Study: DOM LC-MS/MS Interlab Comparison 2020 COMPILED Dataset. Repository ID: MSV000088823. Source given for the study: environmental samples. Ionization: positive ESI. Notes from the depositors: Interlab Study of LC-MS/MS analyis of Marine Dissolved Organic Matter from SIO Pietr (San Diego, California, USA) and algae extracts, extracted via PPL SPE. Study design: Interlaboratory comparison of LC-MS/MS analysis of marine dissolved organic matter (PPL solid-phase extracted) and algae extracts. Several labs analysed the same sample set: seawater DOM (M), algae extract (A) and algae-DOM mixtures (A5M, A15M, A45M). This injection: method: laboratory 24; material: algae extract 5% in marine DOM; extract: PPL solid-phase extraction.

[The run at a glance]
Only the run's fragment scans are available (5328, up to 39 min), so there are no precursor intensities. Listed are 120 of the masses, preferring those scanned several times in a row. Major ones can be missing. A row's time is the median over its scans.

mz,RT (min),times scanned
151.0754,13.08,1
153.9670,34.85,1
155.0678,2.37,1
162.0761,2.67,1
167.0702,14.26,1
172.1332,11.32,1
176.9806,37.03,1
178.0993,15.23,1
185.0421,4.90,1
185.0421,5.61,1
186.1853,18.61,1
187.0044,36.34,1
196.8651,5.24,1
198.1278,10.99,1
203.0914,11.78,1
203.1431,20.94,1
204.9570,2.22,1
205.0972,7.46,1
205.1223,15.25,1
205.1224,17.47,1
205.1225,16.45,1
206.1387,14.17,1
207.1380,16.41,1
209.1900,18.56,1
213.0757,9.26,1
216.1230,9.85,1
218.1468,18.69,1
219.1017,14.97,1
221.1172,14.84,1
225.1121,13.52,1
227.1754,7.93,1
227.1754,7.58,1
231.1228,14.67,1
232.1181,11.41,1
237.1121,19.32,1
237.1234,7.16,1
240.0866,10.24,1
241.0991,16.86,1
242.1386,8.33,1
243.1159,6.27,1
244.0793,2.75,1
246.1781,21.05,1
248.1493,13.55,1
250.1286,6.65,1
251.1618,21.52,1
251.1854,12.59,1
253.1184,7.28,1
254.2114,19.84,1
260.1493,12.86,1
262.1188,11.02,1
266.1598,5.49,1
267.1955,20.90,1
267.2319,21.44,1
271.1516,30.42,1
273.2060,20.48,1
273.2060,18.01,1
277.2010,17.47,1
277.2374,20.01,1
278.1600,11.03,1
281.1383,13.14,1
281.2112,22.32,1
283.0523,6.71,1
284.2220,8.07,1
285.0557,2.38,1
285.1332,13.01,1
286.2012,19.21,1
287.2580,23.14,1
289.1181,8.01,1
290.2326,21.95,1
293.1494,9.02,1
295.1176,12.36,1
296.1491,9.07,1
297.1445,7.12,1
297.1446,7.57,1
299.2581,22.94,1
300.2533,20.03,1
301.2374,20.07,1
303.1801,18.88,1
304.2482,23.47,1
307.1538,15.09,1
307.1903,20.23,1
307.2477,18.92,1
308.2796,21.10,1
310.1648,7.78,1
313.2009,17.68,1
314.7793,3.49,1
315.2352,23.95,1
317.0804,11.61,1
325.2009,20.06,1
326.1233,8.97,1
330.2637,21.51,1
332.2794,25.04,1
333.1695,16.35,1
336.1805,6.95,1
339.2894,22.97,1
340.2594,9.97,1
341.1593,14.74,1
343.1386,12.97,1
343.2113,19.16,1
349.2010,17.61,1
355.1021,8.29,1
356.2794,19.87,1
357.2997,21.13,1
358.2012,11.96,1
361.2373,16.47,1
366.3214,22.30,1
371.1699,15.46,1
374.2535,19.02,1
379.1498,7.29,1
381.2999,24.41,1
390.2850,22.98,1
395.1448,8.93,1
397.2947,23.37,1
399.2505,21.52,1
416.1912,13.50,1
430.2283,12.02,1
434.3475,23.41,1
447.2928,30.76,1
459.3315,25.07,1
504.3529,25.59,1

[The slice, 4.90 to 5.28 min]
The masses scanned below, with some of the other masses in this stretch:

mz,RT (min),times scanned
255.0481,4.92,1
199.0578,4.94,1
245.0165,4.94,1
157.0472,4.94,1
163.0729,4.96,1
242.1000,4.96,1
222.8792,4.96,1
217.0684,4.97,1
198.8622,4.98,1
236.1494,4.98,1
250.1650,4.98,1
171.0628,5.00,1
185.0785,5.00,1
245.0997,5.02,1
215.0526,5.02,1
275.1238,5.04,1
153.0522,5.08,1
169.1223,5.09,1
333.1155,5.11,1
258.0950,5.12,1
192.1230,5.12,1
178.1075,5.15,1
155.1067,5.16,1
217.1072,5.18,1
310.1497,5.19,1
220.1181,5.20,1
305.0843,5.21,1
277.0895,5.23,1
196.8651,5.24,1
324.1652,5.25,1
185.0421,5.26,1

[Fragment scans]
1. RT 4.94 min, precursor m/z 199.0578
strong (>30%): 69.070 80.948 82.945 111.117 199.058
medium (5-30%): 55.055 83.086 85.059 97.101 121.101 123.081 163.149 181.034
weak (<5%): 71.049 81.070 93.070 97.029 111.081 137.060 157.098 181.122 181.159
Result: Best ion formula, uncertain: C7H12NaO5+. Much of the strong signal is not assigned to this ion.

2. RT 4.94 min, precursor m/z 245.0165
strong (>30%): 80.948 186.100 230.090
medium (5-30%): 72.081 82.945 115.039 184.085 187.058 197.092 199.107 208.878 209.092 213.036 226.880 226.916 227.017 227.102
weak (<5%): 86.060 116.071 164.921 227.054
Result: Formula: undetermined. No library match.

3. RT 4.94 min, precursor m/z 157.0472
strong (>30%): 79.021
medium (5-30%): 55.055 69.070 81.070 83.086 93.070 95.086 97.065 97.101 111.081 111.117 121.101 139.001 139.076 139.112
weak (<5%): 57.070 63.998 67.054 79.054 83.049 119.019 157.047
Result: Best ion formula, uncertain: C5H10NaO4+. Much of the strong signal is not assigned to this ion.

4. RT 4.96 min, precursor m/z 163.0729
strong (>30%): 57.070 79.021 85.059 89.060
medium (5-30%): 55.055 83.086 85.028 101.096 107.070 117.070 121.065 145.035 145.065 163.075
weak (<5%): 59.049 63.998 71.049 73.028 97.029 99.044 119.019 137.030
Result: Likely formula C10H10O2 ([M+H]+, ion C10H11O2+). Much of the strong signal is not assigned to this ion.

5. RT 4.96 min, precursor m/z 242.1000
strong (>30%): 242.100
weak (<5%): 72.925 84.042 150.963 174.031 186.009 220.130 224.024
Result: Ion formula C9H17NNaO5+; adduct and structure open. Another ion of the same compound would help confirm this.

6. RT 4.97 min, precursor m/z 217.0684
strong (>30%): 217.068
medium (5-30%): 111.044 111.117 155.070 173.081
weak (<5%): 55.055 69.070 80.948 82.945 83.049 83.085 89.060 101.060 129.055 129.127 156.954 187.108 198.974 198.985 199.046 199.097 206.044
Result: Best ion formula, uncertain: C7H14NaO6+. May be an in-source fragment.

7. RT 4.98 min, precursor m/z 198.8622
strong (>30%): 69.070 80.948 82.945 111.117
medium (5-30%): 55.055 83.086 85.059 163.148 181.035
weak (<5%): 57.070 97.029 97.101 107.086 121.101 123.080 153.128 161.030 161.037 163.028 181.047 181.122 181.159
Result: Formula: undetermined. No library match.

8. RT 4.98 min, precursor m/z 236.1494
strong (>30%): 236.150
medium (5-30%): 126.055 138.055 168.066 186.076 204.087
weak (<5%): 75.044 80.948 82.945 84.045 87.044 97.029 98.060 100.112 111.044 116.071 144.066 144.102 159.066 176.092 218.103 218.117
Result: Best ion formula, uncertain: C10H22NO5+. The call may need more than this one scan. Confidence 0.56.
Structure candidates for C10H21NO5 [M]+, most likely first:
- C[N+](C)(C)C(CCOCC(O)CO)C(=O)[O-]: 0.29
- not listed: 0.71
Annotated peaks:
- 75.044 C3H7O2+ (C7H15NO3 lost)
- 84.045 C4H6NO+
- 87.044 C4H7O2+ (C6H15NO3 lost)
- 97.029 C5H5O2+
- 98.060 C5H8NO+
- 100.112 C6H14N+ (C4H8O5 lost)
- 111.044 C6H7O2+
- 116.071 C5H10NO2+ (C5H12O3 lost)
- 126.055 C6H8NO2+
- 138.055 C7H8NO2+
- 144.102 C7H14NO2+ (C3H8O3 lost)
- 159.066 C7H11O4+
- 176.092 C7H14NO4+ (C3H8O lost)
- 236.150 precursor

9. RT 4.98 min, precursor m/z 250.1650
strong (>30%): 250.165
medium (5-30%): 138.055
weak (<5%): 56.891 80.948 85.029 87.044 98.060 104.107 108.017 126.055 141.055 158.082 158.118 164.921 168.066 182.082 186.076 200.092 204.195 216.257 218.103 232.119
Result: Neutral losses: C6H10O4 to 104.107. Low-mass fragments fit 158.118 C8H16NO2+, 104.107 C5H14NO+, 87.044 C4H7O2+. Commonly read as 104.107 (choline), though other structures fit. Formula: undetermined. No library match.

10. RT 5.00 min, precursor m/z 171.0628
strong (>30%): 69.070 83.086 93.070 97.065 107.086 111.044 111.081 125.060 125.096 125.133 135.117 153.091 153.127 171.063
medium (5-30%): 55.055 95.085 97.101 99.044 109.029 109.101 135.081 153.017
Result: Likely formula C6H12O4 ([M+Na]+, ion C6H12NaO4+).

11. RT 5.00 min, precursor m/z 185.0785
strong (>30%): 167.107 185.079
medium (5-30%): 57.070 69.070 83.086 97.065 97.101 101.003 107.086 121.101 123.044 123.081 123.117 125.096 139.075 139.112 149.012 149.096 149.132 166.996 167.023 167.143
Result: Best ion formula, uncertain: C7H14NaO4+.

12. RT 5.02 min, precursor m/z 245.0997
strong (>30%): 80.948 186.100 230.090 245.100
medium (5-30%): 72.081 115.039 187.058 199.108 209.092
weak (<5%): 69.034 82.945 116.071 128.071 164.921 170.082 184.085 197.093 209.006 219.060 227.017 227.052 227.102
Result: Low-mass fragments fit 72.081 C4H10N+. Formula: undetermined. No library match.

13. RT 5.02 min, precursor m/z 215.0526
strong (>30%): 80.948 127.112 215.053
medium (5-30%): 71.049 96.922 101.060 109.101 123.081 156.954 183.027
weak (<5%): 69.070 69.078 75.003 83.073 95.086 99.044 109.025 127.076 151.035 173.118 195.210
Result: Best ion formula, uncertain: C7H12NaO6+.

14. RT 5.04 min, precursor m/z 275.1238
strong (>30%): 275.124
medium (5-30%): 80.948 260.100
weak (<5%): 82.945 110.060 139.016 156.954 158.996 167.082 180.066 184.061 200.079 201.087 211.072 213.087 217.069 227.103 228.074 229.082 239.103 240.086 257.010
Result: Likely formula C11H18N2O6 ([M+H]+, ion C11H19N2O6+).

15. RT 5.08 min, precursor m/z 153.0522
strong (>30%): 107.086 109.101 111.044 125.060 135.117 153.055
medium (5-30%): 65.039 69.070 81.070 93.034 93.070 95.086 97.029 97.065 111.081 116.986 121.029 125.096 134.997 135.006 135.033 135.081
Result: Ion formula C8H9O3+; adduct and structure open. Confidence 0.92.
Annotated peaks:
- 65.039 C5H5+ (C3H4O3 lost)
- 69.070 C5H9+ (C3O3 lost)
- 81.070 C6H9+ (C2O3 lost)
- 93.034 C6H5O+ (C2H4O2 lost)
- 97.029 C5H5O2+ (C3H4O lost)
- 97.065 C6H9O+ (C2O2 lost)
- 111.044 C6H7O2+ (C2H2O lost)
- 121.029 C7H5O2+ (CH4O lost)
- 125.060 C7H9O2+ (CO lost)
- 153.055 precursor

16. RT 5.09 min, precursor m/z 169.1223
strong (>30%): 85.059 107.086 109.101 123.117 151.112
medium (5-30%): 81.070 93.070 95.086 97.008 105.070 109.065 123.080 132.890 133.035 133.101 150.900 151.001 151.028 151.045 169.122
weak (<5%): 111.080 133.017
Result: Likely formula C10H16O2 ([M+H]+, ion C10H17O2+). Confidence 0.95.
Annotated peaks:
- 81.070 C6H9+ (C4H8O2 lost)
- 93.070 C7H9+ (C3H8O2 lost)
- 95.086 C7H11+ (C3H6O2 lost)
- 105.070 C8H9+
- 107.086 C8H11+ (C2H6O2 lost)
- 109.065 C7H9O+ (C3H8O lost)
- 109.101 C8H13+ (C2H4O2 lost)
- 111.080 C7H11O+ (C3H6O lost)
- 123.080 C8H11O+ (C2H6O lost)
- 123.117 C9H15+ (CH2O2 lost)
- 133.101 C10H13+ (2 H2O lost)
- 151.112 C10H15O+ (H2O lost)
- 169.122 precursor

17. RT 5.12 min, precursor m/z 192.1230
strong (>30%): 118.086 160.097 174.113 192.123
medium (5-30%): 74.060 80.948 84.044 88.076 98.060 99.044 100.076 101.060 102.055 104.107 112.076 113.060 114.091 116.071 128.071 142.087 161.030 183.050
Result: Likely formula C8H17NO4 ([M+H]+, ion C8H18NO4+). Confidence 0.94.
Annotated peaks:
- 74.060 C3H8NO+ (C5H10O3 lost)
- 84.044 C4H6NO+
- 88.076 C4H10NO+ (C4H8O3 lost)
- 98.060 C5H8NO+
- 99.044 C5H7O2+
- 100.076 C5H10NO+ (C3H8O3 lost)
- 101.060 C5H9O2+ (C3H9NO2 lost)
- 102.055 C4H8NO2+ (C4H10O2 lost)
- 104.107 C5H14NO+ (C3H4O3 lost)
- 112.076 C6H10NO+
- 113.060 C6H9O2+
- 114.091 C6H12NO+ (C2H6O3 lost)
- 116.071 C5H10NO2+ (C3H8O2 lost)
- 118.086 C5H12NO2+ (C3H6O2 lost)
- 128.071 C6H10NO2+
- 142.087 C7H12NO2+
- 160.097 C7H14NO3+ (CH4O lost)
- 174.113 C8H16NO3+ (H2O lost)
- 192.123 precursor

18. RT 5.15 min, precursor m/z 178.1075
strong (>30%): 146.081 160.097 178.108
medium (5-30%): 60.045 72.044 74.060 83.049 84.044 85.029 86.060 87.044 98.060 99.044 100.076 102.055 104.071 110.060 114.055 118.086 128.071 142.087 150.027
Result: Likely formula C7H15NO4 ([M+H]+, ion C7H16NO4+). Confidence 0.95.
Annotated peaks:
- 60.045 C2H6NO+ (C5H10O3 lost)
- 72.044 C3H6NO+ (C4H10O3 lost)
- 74.060 C3H8NO+ (C4H8O3 lost)
- 83.049 C5H7O+
- 84.044 C4H6NO+
- 85.029 C4H5O2+
- 86.060 C4H8NO+ (C3H8O3 lost)
- 87.044 C4H7O2+ (C3H9NO2 lost)
- 98.060 C5H8NO+
- 99.044 C5H7O2+
- 100.076 C5H10NO+ (C2H6O3 lost)
- 102.055 C4H8NO2+ (C3H8O2 lost)
- 104.071 C4H10NO2+ (C3H6O2 lost)
- 110.060 C6H8NO+
- 114.055 C5H8NO2+
- 118.086 C5H12NO2+ (C2H4O2 lost)
- 128.071 C6H10NO2+
- 142.087 C7H12NO2+ (2 H2O lost)
- 146.081 C6H12NO3+ (CH4O lost)
- 160.097 C7H14NO3+ (H2O lost)
- 178.108 precursor

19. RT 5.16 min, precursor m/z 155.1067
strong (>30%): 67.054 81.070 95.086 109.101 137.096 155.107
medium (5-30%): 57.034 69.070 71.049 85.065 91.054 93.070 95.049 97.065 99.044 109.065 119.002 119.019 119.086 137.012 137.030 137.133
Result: Likely formula C9H14O2 ([M+H]+, ion C9H15O2+). Confidence 0.81.
Structure candidates for C9H14O2 [M+H]+, most likely first:
- 5-pent-1-enyloxolan-2-one, CCCC=CC1CCC(=O)O1: 0.18
- not listed: 0.82
Annotated peaks:
- 57.034 C3H5O+ (C6H10O lost)
- 67.054 C5H7+ (C4H8O2 lost)
- 69.070 C5H9+ (C4H6O2 lost)
- 71.049 C4H7O+ (C5H8O lost)
- 81.070 C6H9+ (C3H6O2 lost)
- 85.065 C5H9O+ (C4H6O lost)
- 91.054 C7H7+
- 93.070 C7H9+ (C2H6O2 lost)
- 95.049 C6H7O+ (C3H8O lost)
- 95.086 C7H11+ (C2H4O2 lost)
- 97.065 C6H9O+ (C3H6O lost)
- 99.044 C5H7O2+ (C4H8 lost)
- 109.065 C7H9O+ (C2H6O lost)
- 109.101 C8H13+ (CH2O2 lost)
- 119.086 C9H11+ (2 H2O lost)
- 137.096 C9H13O+ (H2O lost)
- 155.107 precursor

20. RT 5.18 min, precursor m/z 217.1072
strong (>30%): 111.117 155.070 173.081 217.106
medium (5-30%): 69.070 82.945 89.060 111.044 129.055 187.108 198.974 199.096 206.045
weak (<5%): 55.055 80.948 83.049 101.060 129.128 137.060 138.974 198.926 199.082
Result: Likely formula C10H16O5 ([M+H]+, ion C10H17O5+). Confidence 0.82.
Structure candidates, most likely first:
- Lactone G (AA-DEG), O=C1CCCCC(=O)OCCOCCO1 as [M+H]+: 0.32
- bis(2-hydroxyethyl) hexanedioate, O=C(CCCCC(=O)OCCO)OCCO as [M+H-H2O]+: 0.08
- not listed: 0.60
Annotated peaks:
- 55.055 C4H7+ (C6H10O5 lost)
- 69.070 C5H9+ (C5H8O5 lost)
- 83.049 C5H7O+ (C5H10O4 lost)
- 89.060 C4H9O2+ (C6H8O3 lost)
- 101.060 C5H9O2+ (C5H8O3 lost)
- 111.044 C6H7O2+ (C4H10O3 lost)
- 111.117 C8H15+ (C2H2O5 lost)
- 129.055 C6H9O3+ (C4H8O2 lost)
- 129.128 C8H17O+ (C2O4 lost)
- 137.060 C8H9O2+
- 155.070 C8H11O3+ (C2H6O2 lost)
- 173.081 C8H13O4+ (C2H4O lost)
- 199.096 C10H15O4+ (H2O lost)
- 217.106 precursor

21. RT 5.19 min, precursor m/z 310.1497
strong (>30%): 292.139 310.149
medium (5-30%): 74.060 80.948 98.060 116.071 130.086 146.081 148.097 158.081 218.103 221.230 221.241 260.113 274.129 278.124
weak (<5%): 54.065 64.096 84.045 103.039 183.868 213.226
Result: Likely formula C12H23NO8 ([M+H]+, ion C12H24NO8+). Confidence 0.95. Class: Organooxygen compounds.
Annotated peaks:
- 74.060 C3H8NO+
- 84.045 C4H6NO+
- 98.060 C5H8NO+
- 103.039 C4H7O3+
- 116.071 C5H10NO2+ (C7H14O6 lost)
- 130.086 C6H12NO2+ (C6H12O6 lost)
- 146.081 C6H12NO3+ (C6H12O5 lost)
- 148.097 C6H14NO3+ (C6H10O5 lost)
- 158.081 C7H12NO3+ (C5H12O5 lost)
- 218.103 C9H16NO5+ (C3H8O3 lost)
- 260.113 C11H18NO6+
- 274.129 C12H20NO6+ (2 H2O lost)
- 278.124 C11H20NO7+ (CH4O lost)
- 292.139 C12H22NO7+ (H2O lost)
- 310.149 precursor

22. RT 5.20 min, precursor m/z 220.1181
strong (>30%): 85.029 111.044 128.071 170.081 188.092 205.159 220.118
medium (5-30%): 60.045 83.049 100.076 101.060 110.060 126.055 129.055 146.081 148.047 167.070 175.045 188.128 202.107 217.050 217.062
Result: Likely formula C9H17NO5 ([M+H]+, ion C9H18NO5+). Confidence 0.97. Class: Organooxygen compounds.
Annotated peaks:
- 60.045 C2H6NO+ (C7H12O4 lost)
- 83.049 C5H7O+ (C4H11NO4 lost)
- 85.029 C4H5O2+ (C5H13NO3 lost)
- 100.076 C5H10NO+ (C4H8O4 lost)
- 101.060 C5H9O2+ (C4H9NO3 lost)
- 110.060 C6H8NO+
- 111.044 C6H7O2+
- 126.055 C6H8NO2+
- 128.071 C6H10NO2+ (C3H8O3 lost)
- 129.055 C6H9O3+ (C3H9NO2 lost)
- 146.081 C6H12NO3+ (C3H6O2 lost)
- 167.070 C9H11O3+ (2 H2O + NH3 lost)
- 170.081 C8H12NO3+
- 188.092 C8H14NO4+ (CH4O lost)
- 202.107 C9H16NO4+ (H2O lost)
- 220.118 precursor

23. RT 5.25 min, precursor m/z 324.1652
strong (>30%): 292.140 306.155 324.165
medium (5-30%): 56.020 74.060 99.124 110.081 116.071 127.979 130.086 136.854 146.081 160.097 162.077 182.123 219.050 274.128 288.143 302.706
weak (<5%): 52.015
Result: Likely formula C13H25NO8 ([M+H]+, ion C13H26NO8+). Confidence 0.91.
Annotated peaks:
- 74.060 C3H8NO+
- 116.071 C5H10NO2+
- 130.086 C6H12NO2+ (C7H14O6 lost)
- 146.081 C6H12NO3+ (C7H14O5 lost)
- 160.097 C7H14NO3+ (C6H12O5 lost)
- 162.077 C6H12NO4+ (C7H14O4 lost)
- 274.128 C12H20NO6+
- 292.140 C12H22NO7+ (CH4O lost)
- 306.155 C13H24NO7+ (H2O lost)
- 324.165 precursor

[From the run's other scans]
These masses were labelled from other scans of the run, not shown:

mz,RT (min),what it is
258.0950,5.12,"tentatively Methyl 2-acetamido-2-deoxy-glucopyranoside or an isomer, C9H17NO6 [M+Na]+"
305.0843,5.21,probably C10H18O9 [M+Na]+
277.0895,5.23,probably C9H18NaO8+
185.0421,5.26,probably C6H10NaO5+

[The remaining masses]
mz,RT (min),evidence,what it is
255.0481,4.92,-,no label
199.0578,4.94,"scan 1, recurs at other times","tentatively C7H12NaO5+ (the spectrum may be mixed) (perhaps background, or a peak's tail)"
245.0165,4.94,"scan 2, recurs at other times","no label (perhaps background, or a peak's tail)"
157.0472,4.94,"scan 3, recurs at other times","tentatively C5H10NaO4+ (the spectrum may be mixed) (perhaps background, or a peak's tail)"
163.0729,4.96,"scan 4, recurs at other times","probably C10H10O2 [M+H]+ (the spectrum may be mixed) (perhaps background, or a peak's tail)"
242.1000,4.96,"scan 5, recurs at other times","probably C9H17NNaO5+ (perhaps background, or a peak's tail)"
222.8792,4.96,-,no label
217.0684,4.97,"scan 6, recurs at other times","tentatively C7H14NaO6+ (perhaps background, or a peak's tail)"
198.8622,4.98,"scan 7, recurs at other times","no label (perhaps background, or a peak's tail)"
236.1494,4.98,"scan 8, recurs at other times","tentatively C10H22NO5+ (perhaps background, or a peak's tail)"
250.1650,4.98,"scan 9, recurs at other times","no label (perhaps background, or a peak's tail)"
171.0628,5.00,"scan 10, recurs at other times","probably C6H12O4 [M+Na]+ (perhaps background, or a peak's tail)"
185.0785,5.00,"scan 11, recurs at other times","tentatively C7H14NaO4+ (perhaps background, or a peak's tail)"
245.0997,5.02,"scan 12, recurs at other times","no label (perhaps background, or a peak's tail)"
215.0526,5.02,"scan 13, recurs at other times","tentatively C7H12NaO6+ (perhaps background, or a peak's tail)"
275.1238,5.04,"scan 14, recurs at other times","probably C11H18N2O6 [M+H]+ (perhaps background, or a peak's tail)"
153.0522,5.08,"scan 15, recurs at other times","C8H9O3+ (perhaps background, or a peak's tail)"
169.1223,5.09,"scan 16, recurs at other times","probably C10H16O2 [M+H]+ (perhaps background, or a peak's tail)"
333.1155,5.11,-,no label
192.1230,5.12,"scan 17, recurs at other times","probably C8H17NO4 [M+H]+ (perhaps background, or a peak's tail)"
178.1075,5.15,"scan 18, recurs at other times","probably C7H15NO4 [M+H]+ (perhaps background, or a peak's tail)"
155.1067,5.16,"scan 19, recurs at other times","probably C9H14O2 [M+H]+ (perhaps background, or a peak's tail)"
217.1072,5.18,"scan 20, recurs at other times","probably C10H16O5 [M+H]+ (perhaps background, or a peak's tail)"
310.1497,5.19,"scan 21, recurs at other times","probably C12H23NO8 [M+H]+ (perhaps background, or a peak's tail)"
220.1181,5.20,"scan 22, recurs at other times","probably C9H17NO5 [M+H]+ (perhaps background, or a peak's tail)"
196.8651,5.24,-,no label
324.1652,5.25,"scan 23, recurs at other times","probably C13H25NO8 [M+H]+ (perhaps background, or a peak's tail)"